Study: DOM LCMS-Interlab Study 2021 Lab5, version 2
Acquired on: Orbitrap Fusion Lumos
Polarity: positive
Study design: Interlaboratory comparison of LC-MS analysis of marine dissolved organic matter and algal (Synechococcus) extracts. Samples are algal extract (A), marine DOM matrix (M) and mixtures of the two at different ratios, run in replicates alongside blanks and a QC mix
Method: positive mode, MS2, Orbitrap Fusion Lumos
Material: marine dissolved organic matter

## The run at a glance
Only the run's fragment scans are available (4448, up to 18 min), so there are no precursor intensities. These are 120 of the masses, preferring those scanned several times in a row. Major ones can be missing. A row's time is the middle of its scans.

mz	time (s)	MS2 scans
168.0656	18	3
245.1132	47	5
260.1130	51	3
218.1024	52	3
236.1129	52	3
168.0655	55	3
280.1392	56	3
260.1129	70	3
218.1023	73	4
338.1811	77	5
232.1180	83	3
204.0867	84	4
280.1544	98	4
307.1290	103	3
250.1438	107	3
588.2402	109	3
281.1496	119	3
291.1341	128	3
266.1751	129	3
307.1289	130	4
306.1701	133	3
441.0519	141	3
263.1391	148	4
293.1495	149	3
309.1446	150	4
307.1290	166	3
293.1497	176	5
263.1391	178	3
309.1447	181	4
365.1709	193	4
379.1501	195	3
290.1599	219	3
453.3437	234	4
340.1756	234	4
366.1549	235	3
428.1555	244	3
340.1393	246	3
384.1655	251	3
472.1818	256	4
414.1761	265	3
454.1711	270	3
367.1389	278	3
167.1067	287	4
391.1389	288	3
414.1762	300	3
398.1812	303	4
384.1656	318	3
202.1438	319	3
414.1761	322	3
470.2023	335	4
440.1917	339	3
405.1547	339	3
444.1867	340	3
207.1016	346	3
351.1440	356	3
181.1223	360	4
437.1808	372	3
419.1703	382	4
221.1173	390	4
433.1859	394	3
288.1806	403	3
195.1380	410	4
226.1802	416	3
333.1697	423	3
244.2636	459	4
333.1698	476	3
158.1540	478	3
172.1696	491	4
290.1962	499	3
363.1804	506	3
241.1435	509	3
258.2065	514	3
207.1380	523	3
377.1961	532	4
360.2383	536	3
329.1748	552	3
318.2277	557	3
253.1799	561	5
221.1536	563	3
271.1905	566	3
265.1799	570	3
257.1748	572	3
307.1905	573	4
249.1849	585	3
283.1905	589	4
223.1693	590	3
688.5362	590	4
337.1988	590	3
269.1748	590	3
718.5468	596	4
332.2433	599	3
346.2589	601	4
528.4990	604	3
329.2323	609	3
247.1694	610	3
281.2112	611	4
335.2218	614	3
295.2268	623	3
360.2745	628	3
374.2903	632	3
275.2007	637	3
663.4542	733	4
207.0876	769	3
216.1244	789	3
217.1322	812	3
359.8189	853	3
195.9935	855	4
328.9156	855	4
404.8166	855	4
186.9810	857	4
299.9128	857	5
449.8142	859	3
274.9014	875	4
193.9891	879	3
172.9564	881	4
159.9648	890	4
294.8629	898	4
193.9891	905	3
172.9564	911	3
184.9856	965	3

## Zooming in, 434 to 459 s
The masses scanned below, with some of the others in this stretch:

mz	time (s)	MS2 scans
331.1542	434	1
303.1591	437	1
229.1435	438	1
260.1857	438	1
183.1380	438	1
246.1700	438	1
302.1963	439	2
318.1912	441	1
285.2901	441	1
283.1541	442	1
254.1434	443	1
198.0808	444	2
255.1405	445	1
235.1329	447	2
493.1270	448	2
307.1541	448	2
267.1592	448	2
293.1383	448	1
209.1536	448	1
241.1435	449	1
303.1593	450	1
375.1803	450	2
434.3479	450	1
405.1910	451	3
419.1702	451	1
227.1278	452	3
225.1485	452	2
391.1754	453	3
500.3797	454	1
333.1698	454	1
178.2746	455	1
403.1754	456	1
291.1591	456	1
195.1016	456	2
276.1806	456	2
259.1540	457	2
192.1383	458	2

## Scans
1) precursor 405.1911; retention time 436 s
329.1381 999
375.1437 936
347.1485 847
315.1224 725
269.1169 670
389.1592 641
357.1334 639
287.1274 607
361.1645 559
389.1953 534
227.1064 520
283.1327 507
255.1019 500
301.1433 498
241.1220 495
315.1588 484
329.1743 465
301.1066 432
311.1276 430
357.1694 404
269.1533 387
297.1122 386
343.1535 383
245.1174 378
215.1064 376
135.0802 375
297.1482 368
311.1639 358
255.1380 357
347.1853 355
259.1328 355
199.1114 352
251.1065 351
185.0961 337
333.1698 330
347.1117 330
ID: Ion formula C22H29O7+; adduct and structure open.
Fragment ions: m/z 135.0802 C9H11O+; m/z 185.0961 C13H13O+; m/z 199.1114 C14H15O+; m/z 215.1064 C14H15O2+ (loss of C8H14O5); m/z 227.1064 C15H15O2+ (loss of C7H14O5); m/z 241.1220 C16H17O2+ (loss of C6H12O5); m/z 245.1174 C15H17O3+ (loss of C7H12O4); m/z 255.1019 C16H15O3+ (loss of C6H14O4); m/z 255.1380 C17H19O2+ (loss of C5H10O5); m/z 259.1328 C16H19O3+ (loss of C6H10O4); m/z 269.1169 C17H17O3+ (loss of C5H12O4); m/z 269.1533 C18H21O2+ (loss of C4H8O5); m/z 283.1327 C18H19O3+ (loss of C4H10O4); m/z 287.1274 C17H19O4+ (loss of C5H10O3); m/z 297.1482 C19H21O3+ (loss of C3H8O4); m/z 301.1066 C17H17O5+ (loss of C5H12O2); m/z 301.1433 C18H21O4+ (loss of C4H8O3); m/z 311.1276 C19H19O4+; m/z 311.1639 C20H23O3+ (loss of C2H6O4); m/z 315.1224 C18H19O5+ (loss of C4H10O2); m/z 315.1588 C19H23O4+ (loss of C3H6O3); m/z 329.1381 C19H21O5+ (loss of C3H8O2); m/z 329.1743 C20H25O4+ (loss of C2H4O3); m/z 333.1698 C19H25O5+ (loss of C3H4O2); m/z 343.1535 C20H23O5+ (loss of C2H6O2); m/z 347.1117 C18H19O7+ (loss of C4H10); m/z 347.1485 C19H23O6+ (loss of C3H6O); m/z 347.1853 C20H27O5+ (loss of C2H2O2); m/z 357.1334 C20H21O6+; m/z 357.1694 C21H25O5+ (loss of CH4O2); m/z 361.1645 C20H25O6+ (loss of C2H4O); m/z 375.1437 C20H23O7+ (loss of C2H6); m/z 389.1592 C21H25O7+ (loss of CH4)

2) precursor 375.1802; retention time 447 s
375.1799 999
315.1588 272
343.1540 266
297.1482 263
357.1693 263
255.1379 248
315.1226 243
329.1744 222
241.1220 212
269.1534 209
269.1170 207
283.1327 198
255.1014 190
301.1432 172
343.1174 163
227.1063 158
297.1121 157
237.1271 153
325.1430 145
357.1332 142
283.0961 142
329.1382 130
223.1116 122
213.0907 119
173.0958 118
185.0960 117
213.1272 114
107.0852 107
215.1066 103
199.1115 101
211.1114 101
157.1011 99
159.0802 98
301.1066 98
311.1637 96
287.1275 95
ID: Ion formula C21H27O6+; adduct and structure open.
Fragment ions: m/z 107.0852 C8H11+; m/z 157.1011 C12H13+; m/z 159.0802 C11H11O+; m/z 173.0958 C12H13O+; m/z 185.0960 C13H13O+ (loss of C8H14O5); m/z 199.1115 C14H15O+ (loss of C7H12O5); m/z 211.1114 C15H15O+ (loss of C6H12O5); m/z 213.0907 C14H13O2+ (loss of C7H14O4); m/z 213.1272 C15H17O+ (loss of C6H10O5); m/z 215.1066 C14H15O2+ (loss of C7H12O4); m/z 223.1116 C16H15O+ (loss of C5H12O5); m/z 227.1063 C15H15O2+ (loss of C6H12O4); m/z 237.1271 C17H17O+ (loss of C4H10O5); m/z 241.1220 C16H17O2+ (loss of C5H10O4); m/z 255.1014 C16H15O3+ (loss of C5H12O3); m/z 255.1379 C17H19O2+ (loss of C4H8O4); m/z 269.1170 C17H17O3+ (loss of C4H10O3); m/z 269.1534 C18H21O2+ (loss of C3H6O4); m/z 283.1327 C18H19O3+ (loss of C3H8O3); m/z 287.1275 C17H19O4+ (loss of C4H8O2); m/z 297.1121 C18H17O4+; m/z 297.1482 C19H21O3+ (loss of C2H6O3); m/z 301.1066 C17H17O5+ (loss of C4H10O); m/z 301.1432 C18H21O4+ (loss of C3H6O2); m/z 311.1637 C20H23O3+ (loss of CH2O2 + H2O); m/z 315.1226 C18H19O5+ (loss of C3H8O); m/z 315.1588 C19H23O4+ (loss of C2H4O2); m/z 325.1430 C20H21O4+; m/z 329.1382 C19H21O5+ (loss of C2H6O); m/z 329.1744 C20H25O4+ (loss of CH2O2); m/z 343.1540 C20H23O5+ (loss of CH4O); m/z 357.1693 C21H25O5+ (loss of H2O); m/z 375.1799 C21H27O6+ precursor

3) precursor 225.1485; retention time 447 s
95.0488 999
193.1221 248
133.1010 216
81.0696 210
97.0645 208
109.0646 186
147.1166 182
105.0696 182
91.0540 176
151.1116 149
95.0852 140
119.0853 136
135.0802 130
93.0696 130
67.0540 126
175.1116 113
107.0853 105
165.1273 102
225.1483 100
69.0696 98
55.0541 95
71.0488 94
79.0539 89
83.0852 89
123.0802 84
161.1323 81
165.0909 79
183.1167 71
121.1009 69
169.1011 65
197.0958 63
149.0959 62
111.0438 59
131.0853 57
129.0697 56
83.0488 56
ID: Likely formula C13H20O3 ([M+H]+, ion C13H21O3+).
Fragment ions: m/z 55.0541 C4H7+ (loss of C9H14O3); m/z 67.0540 C5H7+ (loss of C8H14O3); m/z 69.0696 C5H9+ (loss of C8H12O3); m/z 71.0488 C4H7O+ (loss of C9H14O2); m/z 79.0539 C6H7+ (loss of C7H14O3); m/z 81.0696 C6H9+ (loss of C7H12O3); m/z 83.0488 C5H7O+ (loss of C8H14O2); m/z 83.0852 C6H11+ (loss of C7H10O3); m/z 91.0540 C7H7+ (loss of C6H14O3); m/z 93.0696 C7H9+ (loss of C6H12O3); m/z 95.0488 C6H7O+ (loss of C7H14O2); m/z 95.0852 C7H11+ (loss of C6H10O3); m/z 97.0645 C6H9O+ (loss of C7H12O2); m/z 105.0696 C8H9+ (loss of C5H12O3); m/z 107.0853 C8H11+ (loss of C5H10O3); m/z 109.0646 C7H9O+ (loss of C6H12O2); m/z 111.0438 C6H7O2+ (loss of C7H14O); m/z 119.0853 C9H11+ (loss of C4H10O3); m/z 121.1009 C9H13+ (loss of C4H8O3); m/z 123.0802 C8H11O+ (loss of C5H10O2); m/z 129.0697 C10H9+; m/z 131.0853 C10H11+; m/z 133.1010 C10H13+ (loss of C3H8O3); m/z 135.0802 C9H11O+ (loss of C4H10O2); m/z 147.1166 C11H15+ (loss of C2H6O3); m/z 149.0959 C10H13O+ (loss of C3H8O2); m/z 151.1116 C10H15O+ (loss of C3H6O2); m/z 161.1323 C12H17+ (loss of CH2O2 + H2O); m/z 165.0909 C10H13O2+ (loss of C3H8O); m/z 165.1273 C11H17O+ (loss of C2H4O2); m/z 175.1116 C12H15O+; m/z 193.1221 C12H17O2+ (loss of CH4O); m/z 225.1483 C13H21O3+ precursor

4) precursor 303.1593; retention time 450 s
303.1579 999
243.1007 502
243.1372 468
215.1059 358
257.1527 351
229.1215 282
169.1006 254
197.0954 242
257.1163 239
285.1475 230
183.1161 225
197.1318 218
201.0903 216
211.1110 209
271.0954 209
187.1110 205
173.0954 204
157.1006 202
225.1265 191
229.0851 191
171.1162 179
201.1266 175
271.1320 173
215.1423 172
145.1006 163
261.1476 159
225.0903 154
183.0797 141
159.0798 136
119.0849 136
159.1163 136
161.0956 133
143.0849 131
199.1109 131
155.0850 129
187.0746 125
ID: Ion formula C18H23O4+; adduct and structure open.
Fragment ions: m/z 119.0849 C9H11+ (loss of C9H12O4); m/z 143.0849 C11H11+ (loss of C7H12O4); m/z 145.1006 C11H13+ (loss of C7H10O4); m/z 155.0850 C12H11+ (loss of C6H12O4); m/z 157.1006 C12H13+ (loss of C6H10O4); m/z 159.0798 C11H11O+ (loss of C7H12O3); m/z 159.1163 C12H15+ (loss of C6H8O4); m/z 161.0956 C11H13O+ (loss of C7H10O3); m/z 169.1006 C13H13+ (loss of C5H10O4); m/z 171.1162 C13H15+ (loss of C5H8O4); m/z 173.0954 C12H13O+ (loss of C6H10O3); m/z 183.0797 C13H11O+ (loss of C5H12O3); m/z 183.1161 C14H15+ (loss of C4H8O4); m/z 187.0746 C12H11O2+ (loss of C6H12O2); m/z 187.1110 C13H15O+ (loss of C5H8O3); m/z 197.0954 C14H13O+ (loss of C4H10O3); m/z 197.1318 C15H17+ (loss of C3H6O4); m/z 199.1109 C14H15O+ (loss of C4H8O3); m/z 201.0903 C13H13O2+ (loss of C5H10O2); m/z 201.1266 C14H17O+ (loss of C4H6O3); m/z 211.1110 C15H15O+ (loss of C3H8O3); m/z 215.1059 C14H15O2+ (loss of C4H8O2); m/z 215.1423 C15H19O+ (loss of C3H4O3); m/z 225.0903 C15H13O2+; m/z 225.1265 C16H17O+ (loss of C2H6O3); m/z 229.0851 C14H13O3+ (loss of C4H10O); m/z 229.1215 C15H17O2+ (loss of C3H6O2); m/z 243.1007 C15H15O3+ (loss of C3H8O); m/z 243.1372 C16H19O2+ (loss of C2H4O2); m/z 257.1163 C16H17O3+ (loss of C2H6O); m/z 257.1527 C17H21O2+ (loss of CH2O2); m/z 261.1476 C16H21O3+ (loss of C2H2O); m/z 271.1320 C17H19O3+ (loss of CH4O); m/z 285.1475 C18H21O3+ (loss of H2O); m/z 303.1579 C18H23O4+ precursor

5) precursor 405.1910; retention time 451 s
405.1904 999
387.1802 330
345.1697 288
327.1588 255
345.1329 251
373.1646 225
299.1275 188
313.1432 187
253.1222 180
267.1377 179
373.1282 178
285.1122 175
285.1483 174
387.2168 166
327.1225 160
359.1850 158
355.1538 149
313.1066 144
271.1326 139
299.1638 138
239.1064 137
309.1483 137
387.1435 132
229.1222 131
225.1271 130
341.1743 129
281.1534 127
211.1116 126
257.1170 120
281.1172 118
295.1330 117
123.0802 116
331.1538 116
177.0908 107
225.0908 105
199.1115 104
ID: Likely formula C22H28O7 ([M+H]+, ion C22H29O7+).
Fragment ions: m/z 123.0802 C8H11O+; m/z 177.0908 C11H13O2+; m/z 199.1115 C14H15O+; m/z 211.1116 C15H15O+ (loss of C7H14O6); m/z 225.0908 C15H13O2+ (loss of C7H16O5); m/z 225.1271 C16H17O+ (loss of C6H12O6); m/z 229.1222 C15H17O2+ (loss of C7H12O5); m/z 239.1064 C16H15O2+ (loss of C6H14O5); m/z 253.1222 C17H17O2+ (loss of C5H12O5); m/z 257.1170 C16H17O3+ (loss of C6H12O4); m/z 267.1377 C18H19O2+ (loss of C4H10O5); m/z 271.1326 C17H19O3+ (loss of C5H10O4); m/z 281.1534 C19H21O2+ (loss of C3H8O5); m/z 285.1122 C17H17O4+ (loss of C5H12O3); m/z 285.1483 C18H21O3+ (loss of C4H8O4); m/z 295.1330 C19H19O3+; m/z 299.1275 C18H19O4+ (loss of C4H10O3); m/z 299.1638 C19H23O3+ (loss of C3H6O4); m/z 309.1483 C20H21O3+; m/z 313.1432 C19H21O4+ (loss of C3H8O3); m/z 327.1225 C19H19O5+; m/z 327.1588 C20H23O4+ (loss of C2H6O3); m/z 331.1538 C19H23O5+ (loss of C3H6O2); m/z 341.1743 C21H25O4+ (loss of CH2O2 + H2O); m/z 345.1329 C19H21O6+ (loss of C3H8O); m/z 345.1697 C20H25O5+ (loss of C2H4O2); m/z 355.1538 C21H23O5+; m/z 359.1850 C21H27O5+ (loss of CH2O2); m/z 373.1646 C21H25O6+ (loss of CH4O); m/z 387.1802 C22H27O6+ (loss of H2O); m/z 405.1904 C22H29O7+ precursor

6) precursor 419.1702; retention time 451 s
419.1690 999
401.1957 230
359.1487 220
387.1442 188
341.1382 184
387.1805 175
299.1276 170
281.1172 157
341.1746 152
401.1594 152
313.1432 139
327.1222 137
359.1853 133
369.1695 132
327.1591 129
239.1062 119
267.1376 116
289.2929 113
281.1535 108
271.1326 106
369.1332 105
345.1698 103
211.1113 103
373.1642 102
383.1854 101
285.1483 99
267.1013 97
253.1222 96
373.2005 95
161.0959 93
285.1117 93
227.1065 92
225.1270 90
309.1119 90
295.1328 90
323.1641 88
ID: Ion formula C22H27O8+; adduct and structure open. Possibly formed in the source.
Fragment ions: m/z 161.0959 C11H13O+; m/z 211.1113 C15H15O+; m/z 225.1270 C16H17O+ (loss of C6H10O7); m/z 227.1065 C15H15O2+ (loss of C7H12O6); m/z 239.1062 C16H15O2+ (loss of C6H12O6); m/z 253.1222 C17H17O2+ (loss of C5H10O6); m/z 267.1013 C17H15O3+ (loss of C5H12O5); m/z 267.1376 C18H19O2+ (loss of C4H8O6); m/z 271.1326 C17H19O3+ (loss of C5H8O5); m/z 281.1172 C18H17O3+ (loss of C4H10O5); m/z 281.1535 C19H21O2+ (loss of C3H6O6); m/z 285.1117 C17H17O4+ (loss of C5H10O4); m/z 285.1483 C18H21O3+ (loss of C4H6O5); m/z 295.1328 C19H19O3+ (loss of C3H8O5); m/z 299.1276 C18H19O4+ (loss of C4H8O4); m/z 309.1119 C19H17O4+; m/z 313.1432 C19H21O4+ (loss of C3H6O4); m/z 323.1641 C21H23O3+ (loss of CH4O5); m/z 327.1222 C19H19O5+ (loss of C3H8O3); m/z 327.1591 C20H23O4+ (loss of C2H4O4); m/z 341.1382 C20H21O5+ (loss of C2H6O3); m/z 341.1746 C21H25O4+ (loss of CH2O4); m/z 345.1698 C20H25O5+ (loss of C2H2O3); m/z 359.1487 C20H23O6+ (loss of C2H4O2); m/z 369.1332 C21H21O6+; m/z 373.1642 C21H25O6+ (loss of CH2O2); m/z 387.1442 C21H23O7+ (loss of CH4O); m/z 401.1594 C22H25O7+ (loss of H2O); m/z 419.1690 C22H27O8+ precursor

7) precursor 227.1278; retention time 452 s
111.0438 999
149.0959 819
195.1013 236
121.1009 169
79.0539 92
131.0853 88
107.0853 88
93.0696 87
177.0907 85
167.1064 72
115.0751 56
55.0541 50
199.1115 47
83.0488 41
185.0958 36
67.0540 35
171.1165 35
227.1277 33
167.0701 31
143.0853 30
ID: Likely formula C12H18O4 ([M+H]+, ion C12H19O4+).
Fragment ions: m/z 55.0541 C4H7+ (loss of C8H12O4); m/z 79.0539 C6H7+ (loss of C6H12O4); m/z 83.0488 C5H7O+ (loss of C7H12O3); m/z 93.0696 C7H9+ (loss of C5H10O4); m/z 107.0853 C8H11+ (loss of C4H8O4); m/z 111.0438 C6H7O2+ (loss of C6H12O2); m/z 115.0751 C6H11O2+ (loss of C6H8O2); m/z 121.1009 C9H13+ (loss of C3H6O4); m/z 131.0853 C10H11+; m/z 149.0959 C10H13O+ (loss of C2H6O3); m/z 167.1064 C10H15O2+ (loss of C2H4O2); m/z 177.0907 C11H13O2+; m/z 195.1013 C11H15O3+ (loss of CH4O); m/z 227.1277 C12H19O4+ precursor

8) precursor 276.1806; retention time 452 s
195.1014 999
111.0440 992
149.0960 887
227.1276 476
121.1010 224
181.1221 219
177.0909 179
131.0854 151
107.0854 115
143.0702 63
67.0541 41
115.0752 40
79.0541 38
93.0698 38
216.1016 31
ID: Ion formula C13H26NO5+; adduct and structure open. Class: Fatty Acyls.
Fragment ions: m/z 67.0541 C5H7+; m/z 107.0854 C8H11+; m/z 111.0440 C6H7O2+; m/z 121.1010 C9H13+; m/z 131.0854 C10H11+; m/z 143.0702 C7H11O3+ (loss of C6H15NO2); m/z 149.0960 C10H13O+; m/z 177.0909 C11H13O2+; m/z 181.1221 C11H17O2+; m/z 195.1014 C11H15O3+; m/z 227.1276 C12H19O4+

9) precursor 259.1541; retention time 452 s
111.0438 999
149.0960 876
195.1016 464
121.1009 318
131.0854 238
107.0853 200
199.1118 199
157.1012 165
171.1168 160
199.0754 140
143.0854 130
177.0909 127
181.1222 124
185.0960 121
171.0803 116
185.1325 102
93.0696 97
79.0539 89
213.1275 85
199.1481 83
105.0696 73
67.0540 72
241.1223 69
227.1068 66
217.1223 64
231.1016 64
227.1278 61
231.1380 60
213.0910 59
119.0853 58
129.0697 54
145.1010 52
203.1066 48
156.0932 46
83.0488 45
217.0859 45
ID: Likely formula C13H22O5 ([M+H]+, ion C13H23O5+).
Chance of each structure for C13H22O5 [M+H]+: 13% dimethyl 6-oxoundecanedioate, COC(=O)CCCCC(=O)CCCCC(=O)OC; 87% none of these
Fragment ions: m/z 67.0540 C5H7+ (loss of C8H16O5); m/z 79.0539 C6H7+ (loss of C7H16O5); m/z 83.0488 C5H7O+ (loss of C8H16O4); m/z 93.0696 C7H9+ (loss of C6H14O5); m/z 105.0696 C8H9+; m/z 107.0853 C8H11+ (loss of C5H12O5); m/z 111.0438 C6H7O2+ (loss of C7H16O3); m/z 119.0853 C9H11+; m/z 121.1009 C9H13+ (loss of C4H10O5); m/z 129.0697 C10H9+; m/z 131.0854 C10H11+; m/z 143.0854 C11H11+; m/z 145.1010 C11H13+; m/z 149.0960 C10H13O+; m/z 157.1012 C12H13+; m/z 171.0803 C12H11O+; m/z 177.0909 C11H13O2+; m/z 181.1222 C11H17O2+ (loss of C2H6O3); m/z 195.1016 C11H15O3+; m/z 227.1278 C12H19O4+ (loss of CH4O)

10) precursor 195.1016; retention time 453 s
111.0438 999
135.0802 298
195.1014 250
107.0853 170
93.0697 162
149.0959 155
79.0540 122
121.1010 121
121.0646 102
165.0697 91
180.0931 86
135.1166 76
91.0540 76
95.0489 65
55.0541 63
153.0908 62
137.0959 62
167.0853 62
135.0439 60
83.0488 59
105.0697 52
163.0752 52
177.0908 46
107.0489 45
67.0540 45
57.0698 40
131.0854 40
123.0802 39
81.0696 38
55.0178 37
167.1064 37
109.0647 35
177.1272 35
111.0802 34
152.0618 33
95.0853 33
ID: Ion formula C11H15O3+; adduct and structure open.
Fragment ions: m/z 55.0541 C4H7+ (loss of C7H8O3); m/z 57.0698 C4H9+ (loss of C7H6O3); m/z 67.0540 C5H7+ (loss of C6H8O3); m/z 79.0540 C6H7+ (loss of C5H8O3); m/z 83.0488 C5H7O+ (loss of C6H8O2); m/z 91.0540 C7H7+ (loss of C4H8O3); m/z 93.0697 C7H9+ (loss of C4H6O3); m/z 95.0489 C6H7O+ (loss of C5H8O2); m/z 105.0697 C8H9+ (loss of C3H6O3); m/z 107.0489 C7H7O+ (loss of C4H8O2); m/z 107.0853 C8H11+ (loss of C3H4O3); m/z 111.0438 C6H7O2+ (loss of C5H8O); m/z 121.0646 C8H9O+ (loss of C3H6O2); m/z 121.1010 C9H13+ (loss of C2H2O3); m/z 135.0439 C8H7O2+ (loss of C3H8O); m/z 135.0802 C9H11O+ (loss of C2H4O2); m/z 137.0959 C9H13O+ (loss of C2H2O2); m/z 149.0959 C10H13O+ (loss of CH2O2); m/z 153.0908 C9H13O2+ (loss of C2H2O); m/z 163.0752 C10H11O2+ (loss of CH4O); m/z 177.0908 C11H13O2+ (loss of H2O); m/z 195.1014 C11H15O3+ precursor

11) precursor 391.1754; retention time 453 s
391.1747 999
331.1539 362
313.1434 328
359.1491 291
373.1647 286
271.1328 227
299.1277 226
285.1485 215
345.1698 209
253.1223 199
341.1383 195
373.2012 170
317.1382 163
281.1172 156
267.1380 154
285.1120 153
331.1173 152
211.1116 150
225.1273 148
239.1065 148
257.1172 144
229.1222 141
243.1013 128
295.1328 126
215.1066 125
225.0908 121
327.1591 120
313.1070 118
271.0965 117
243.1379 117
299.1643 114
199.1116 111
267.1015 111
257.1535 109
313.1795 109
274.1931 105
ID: Likely formula C21H26O7 ([M+H]+, ion C21H27O7+).
Fragment ions: m/z 199.1116 C14H15O+ (loss of C7H12O6); m/z 211.1116 C15H15O+ (loss of C6H12O6); m/z 215.1066 C14H15O2+ (loss of C7H12O5); m/z 225.0908 C15H13O2+ (loss of C6H14O5); m/z 225.1273 C16H17O+ (loss of C5H10O6); m/z 229.1222 C15H17O2+ (loss of C6H10O5); m/z 239.1065 C16H15O2+ (loss of C5H12O5); m/z 243.1013 C15H15O3+ (loss of C6H12O4); m/z 243.1379 C16H19O2+ (loss of C5H8O5); m/z 253.1223 C17H17O2+ (loss of C4H10O5); m/z 257.1172 C16H17O3+ (loss of C5H10O4); m/z 257.1535 C17H21O2+ (loss of C4H6O5); m/z 267.1380 C18H19O2+ (loss of C3H8O5); m/z 271.0965 C16H15O4+ (loss of C5H12O3); m/z 271.1328 C17H19O3+ (loss of C4H8O4); m/z 274.1931 C18H26O2+•; m/z 281.1172 C18H17O3+; m/z 285.1120 C17H17O4+ (loss of C4H10O3); m/z 285.1485 C18H21O3+ (loss of C3H6O4); m/z 295.1328 C19H19O3+; m/z 299.1277 C18H19O4+ (loss of C3H8O3); m/z 299.1643 C19H23O3+ (loss of C2H4O4); m/z 313.1070 C18H17O5+; m/z 313.1434 C19H21O4+ (loss of C2H6O3); m/z 313.1795 C20H25O3+ (loss of CH2O4); m/z 317.1382 C18H21O5+ (loss of C3H6O2); m/z 327.1591 C20H23O4+ (loss of CH2O2 + H2O); m/z 331.1173 C18H19O6+ (loss of C3H8O); m/z 331.1539 C19H23O5+ (loss of C2H4O2); m/z 341.1383 C20H21O5+; m/z 345.1698 C20H25O5+ (loss of CH2O2); m/z 359.1491 C20H23O6+ (loss of CH4O); m/z 373.1647 C21H25O6+ (loss of H2O); m/z 391.1747 C21H27O7+ precursor

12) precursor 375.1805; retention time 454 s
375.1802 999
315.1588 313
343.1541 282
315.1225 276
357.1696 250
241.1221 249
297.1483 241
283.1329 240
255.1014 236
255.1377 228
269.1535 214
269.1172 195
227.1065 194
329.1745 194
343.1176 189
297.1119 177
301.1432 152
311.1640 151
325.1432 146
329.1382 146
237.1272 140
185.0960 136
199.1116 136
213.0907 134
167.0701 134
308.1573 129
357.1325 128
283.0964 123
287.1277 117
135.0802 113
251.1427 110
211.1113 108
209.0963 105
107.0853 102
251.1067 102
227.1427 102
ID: Ion formula C21H27O6+; adduct and structure open.
Fragment ions: m/z 107.0853 C8H11+; m/z 135.0802 C9H11O+; m/z 167.0701 C9H11O3+; m/z 185.0960 C13H13O+ (loss of C8H14O5); m/z 199.1116 C14H15O+ (loss of C7H12O5); m/z 209.0963 C15H13O+ (loss of C6H14O5); m/z 211.1113 C15H15O+ (loss of C6H12O5); m/z 213.0907 C14H13O2+ (loss of C7H14O4); m/z 227.1065 C15H15O2+ (loss of C6H12O4); m/z 227.1427 C16H19O+ (loss of C5H8O5); m/z 237.1272 C17H17O+ (loss of C4H10O5); m/z 241.1221 C16H17O2+ (loss of C5H10O4); m/z 251.1427 C18H19O+ (loss of C3H8O5); m/z 255.1014 C16H15O3+ (loss of C5H12O3); m/z 255.1377 C17H19O2+ (loss of C4H8O4); m/z 269.1172 C17H17O3+ (loss of C4H10O3); m/z 269.1535 C18H21O2+ (loss of C3H6O4); m/z 283.1329 C18H19O3+ (loss of C3H8O3); m/z 287.1277 C17H19O4+ (loss of C4H8O2); m/z 297.1119 C18H17O4+; m/z 297.1483 C19H21O3+ (loss of C2H6O3); m/z 301.1432 C18H21O4+ (loss of C3H6O2); m/z 311.1640 C20H23O3+ (loss of CH2O2 + H2O); m/z 315.1225 C18H19O5+ (loss of C3H8O); m/z 315.1588 C19H23O4+ (loss of C2H4O2); m/z 325.1432 C20H21O4+; m/z 329.1382 C19H21O5+ (loss of C2H6O); m/z 329.1745 C20H25O4+ (loss of CH2O2); m/z 343.1541 C20H23O5+ (loss of CH4O); m/z 357.1696 C21H25O5+ (loss of H2O); m/z 375.1802 C21H27O6+ precursor

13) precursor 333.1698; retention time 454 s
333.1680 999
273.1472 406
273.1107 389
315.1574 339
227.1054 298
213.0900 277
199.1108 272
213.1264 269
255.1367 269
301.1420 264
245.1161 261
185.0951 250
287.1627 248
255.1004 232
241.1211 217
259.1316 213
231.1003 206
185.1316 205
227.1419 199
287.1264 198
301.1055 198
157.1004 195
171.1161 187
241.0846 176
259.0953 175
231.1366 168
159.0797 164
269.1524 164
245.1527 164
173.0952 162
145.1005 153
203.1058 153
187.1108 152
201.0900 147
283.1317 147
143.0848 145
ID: Ion formula C19H25O5+; adduct and structure open.
Fragment ions: m/z 143.0848 C11H11+ (loss of C8H14O5); m/z 145.1005 C11H13+ (loss of C8H12O5); m/z 157.1004 C12H13+ (loss of C7H12O5); m/z 159.0797 C11H11O+ (loss of C8H14O4); m/z 171.1161 C13H15+ (loss of C6H10O5); m/z 173.0952 C12H13O+ (loss of C7H12O4); m/z 185.0951 C13H13O+ (loss of C6H12O4); m/z 185.1316 C14H17+ (loss of C5H8O5); m/z 187.1108 C13H15O+ (loss of C6H10O4); m/z 199.1108 C14H15O+ (loss of C5H10O4); m/z 201.0900 C13H13O2+ (loss of C6H12O3); m/z 203.1058 C13H15O2+ (loss of C6H10O3); m/z 213.0900 C14H13O2+ (loss of C5H12O3); m/z 213.1264 C15H17O+ (loss of C4H8O4); m/z 227.1054 C15H15O2+ (loss of C4H10O3); m/z 227.1419 C16H19O+ (loss of C3H6O4); m/z 231.1003 C14H15O3+ (loss of C5H10O2); m/z 231.1366 C15H19O2+ (loss of C4H6O3); m/z 241.1211 C16H17O2+ (loss of C3H8O3); m/z 245.1161 C15H17O3+ (loss of C4H8O2); m/z 245.1527 C16H21O2+ (loss of C3H4O3); m/z 255.1004 C16H15O3+; m/z 255.1367 C17H19O2+ (loss of C2H6O3); m/z 259.0953 C15H15O4+ (loss of C4H10O); m/z 259.1316 C16H19O3+ (loss of C3H6O2); m/z 269.1524 C18H21O2+ (loss of CH2O2 + H2O); m/z 273.1107 C16H17O4+ (loss of C3H8O); m/z 273.1472 C17H21O3+ (loss of C2H4O2); m/z 283.1317 C18H19O3+; m/z 287.1264 C17H19O4+ (loss of C2H6O); m/z 287.1627 C18H23O3+ (loss of CH2O2); m/z 301.1420 C18H21O4+ (loss of CH4O); m/z 333.1680 C19H25O5+ precursor

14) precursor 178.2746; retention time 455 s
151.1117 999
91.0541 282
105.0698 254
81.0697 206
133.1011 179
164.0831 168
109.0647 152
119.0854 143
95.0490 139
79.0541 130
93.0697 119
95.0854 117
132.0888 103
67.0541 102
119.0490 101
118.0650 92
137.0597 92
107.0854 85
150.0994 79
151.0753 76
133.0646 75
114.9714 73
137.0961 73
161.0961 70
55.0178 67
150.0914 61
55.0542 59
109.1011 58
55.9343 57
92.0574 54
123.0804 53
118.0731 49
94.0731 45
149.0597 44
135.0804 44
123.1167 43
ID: No confident formula. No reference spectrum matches.

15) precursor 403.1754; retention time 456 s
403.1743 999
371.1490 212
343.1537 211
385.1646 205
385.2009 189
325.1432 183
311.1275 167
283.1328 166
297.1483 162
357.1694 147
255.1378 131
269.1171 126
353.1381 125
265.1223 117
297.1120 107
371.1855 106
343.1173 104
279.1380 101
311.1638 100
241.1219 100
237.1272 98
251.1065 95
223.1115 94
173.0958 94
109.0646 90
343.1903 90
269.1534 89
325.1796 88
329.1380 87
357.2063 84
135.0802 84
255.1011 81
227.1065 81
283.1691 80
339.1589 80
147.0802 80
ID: Ion formula C22H27O7+; adduct and structure open.
Fragment ions: m/z 109.0646 C7H9O+; m/z 135.0802 C9H11O+; m/z 147.0802 C10H11O+; m/z 173.0958 C12H13O+; m/z 223.1115 C16H15O+ (loss of C6H12O6); m/z 227.1065 C15H15O2+ (loss of C7H12O5); m/z 237.1272 C17H17O+ (loss of C5H10O6); m/z 241.1219 C16H17O2+ (loss of C6H10O5); m/z 251.1065 C17H15O2+ (loss of C5H12O5); m/z 255.1011 C16H15O3+ (loss of C6H12O4); m/z 255.1378 C17H19O2+ (loss of C5H8O5); m/z 265.1223 C18H17O2+ (loss of C4H10O5); m/z 269.1171 C17H17O3+ (loss of C5H10O4); m/z 269.1534 C18H21O2+ (loss of C4H6O5); m/z 279.1380 C19H19O2+ (loss of C3H8O5); m/z 283.1328 C18H19O3+ (loss of C4H8O4); m/z 283.1691 C19H23O2+ (loss of C3H4O5); m/z 297.1120 C18H17O4+ (loss of C4H10O3); m/z 297.1483 C19H21O3+ (loss of C3H6O4); m/z 311.1275 C19H19O4+ (loss of C3H8O3); m/z 311.1638 C20H23O3+ (loss of C2H4O4); m/z 325.1432 C20H21O4+ (loss of C2H6O3); m/z 325.1796 C21H25O3+ (loss of CH2O4); m/z 329.1380 C19H21O5+ (loss of C3H6O2); m/z 339.1589 C21H23O4+ (loss of CH2O2 + H2O); m/z 343.1173 C19H19O6+ (loss of C3H8O); m/z 343.1537 C20H23O5+ (loss of C2H4O2); m/z 353.1381 C21H21O5+; m/z 357.1694 C21H25O5+ (loss of CH2O2); m/z 371.1490 C21H23O6+ (loss of CH4O); m/z 385.1646 C22H25O6+ (loss of H2O); m/z 403.1743 C22H27O7+ precursor

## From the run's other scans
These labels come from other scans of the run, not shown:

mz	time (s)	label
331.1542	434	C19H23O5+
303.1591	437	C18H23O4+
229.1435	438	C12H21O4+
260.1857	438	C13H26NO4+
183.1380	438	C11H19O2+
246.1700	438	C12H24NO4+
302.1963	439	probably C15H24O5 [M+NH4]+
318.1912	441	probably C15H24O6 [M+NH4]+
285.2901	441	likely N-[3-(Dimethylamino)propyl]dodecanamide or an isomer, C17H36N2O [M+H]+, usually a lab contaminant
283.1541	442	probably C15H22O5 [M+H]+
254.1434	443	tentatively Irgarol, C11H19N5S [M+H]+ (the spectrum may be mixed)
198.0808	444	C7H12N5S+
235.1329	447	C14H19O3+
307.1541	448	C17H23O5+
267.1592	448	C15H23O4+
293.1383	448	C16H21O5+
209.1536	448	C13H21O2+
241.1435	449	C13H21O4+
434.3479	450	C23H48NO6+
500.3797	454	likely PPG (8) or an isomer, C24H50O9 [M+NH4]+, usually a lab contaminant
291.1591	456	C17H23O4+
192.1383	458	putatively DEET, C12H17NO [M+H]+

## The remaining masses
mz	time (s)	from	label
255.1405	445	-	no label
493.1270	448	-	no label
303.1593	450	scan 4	C18H23O4+
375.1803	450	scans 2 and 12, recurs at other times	C21H27O6+ (perhaps background, or a peak's tail)
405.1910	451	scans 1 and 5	probably C22H28O7 [M+H]+
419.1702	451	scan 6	C22H27O8+
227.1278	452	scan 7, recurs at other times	probably C12H18O4 [M+H]+ (perhaps background, or a peak's tail)
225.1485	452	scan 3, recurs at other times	probably C13H20O3 [M+H]+ (perhaps background, or a peak's tail)
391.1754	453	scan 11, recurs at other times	probably C21H26O7 [M+H]+ (perhaps background, or a peak's tail)
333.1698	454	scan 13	C19H25O5+
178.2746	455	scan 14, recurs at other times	no label (perhaps background, or a peak's tail)
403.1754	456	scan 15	C22H27O7+
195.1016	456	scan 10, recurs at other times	C11H15O3+ (perhaps background, or a peak's tail)
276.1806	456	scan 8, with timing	probably [M+NH4]+ of the molecule that gives 259.1540 (C13H22O5)
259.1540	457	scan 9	probably C13H22O5 [M+H]+

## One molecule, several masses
- At 457 s, 2 masses probably come from one molecule, C13H22O5: 259.1540 [M+H]+ and 276.1806 [M+NH4]+.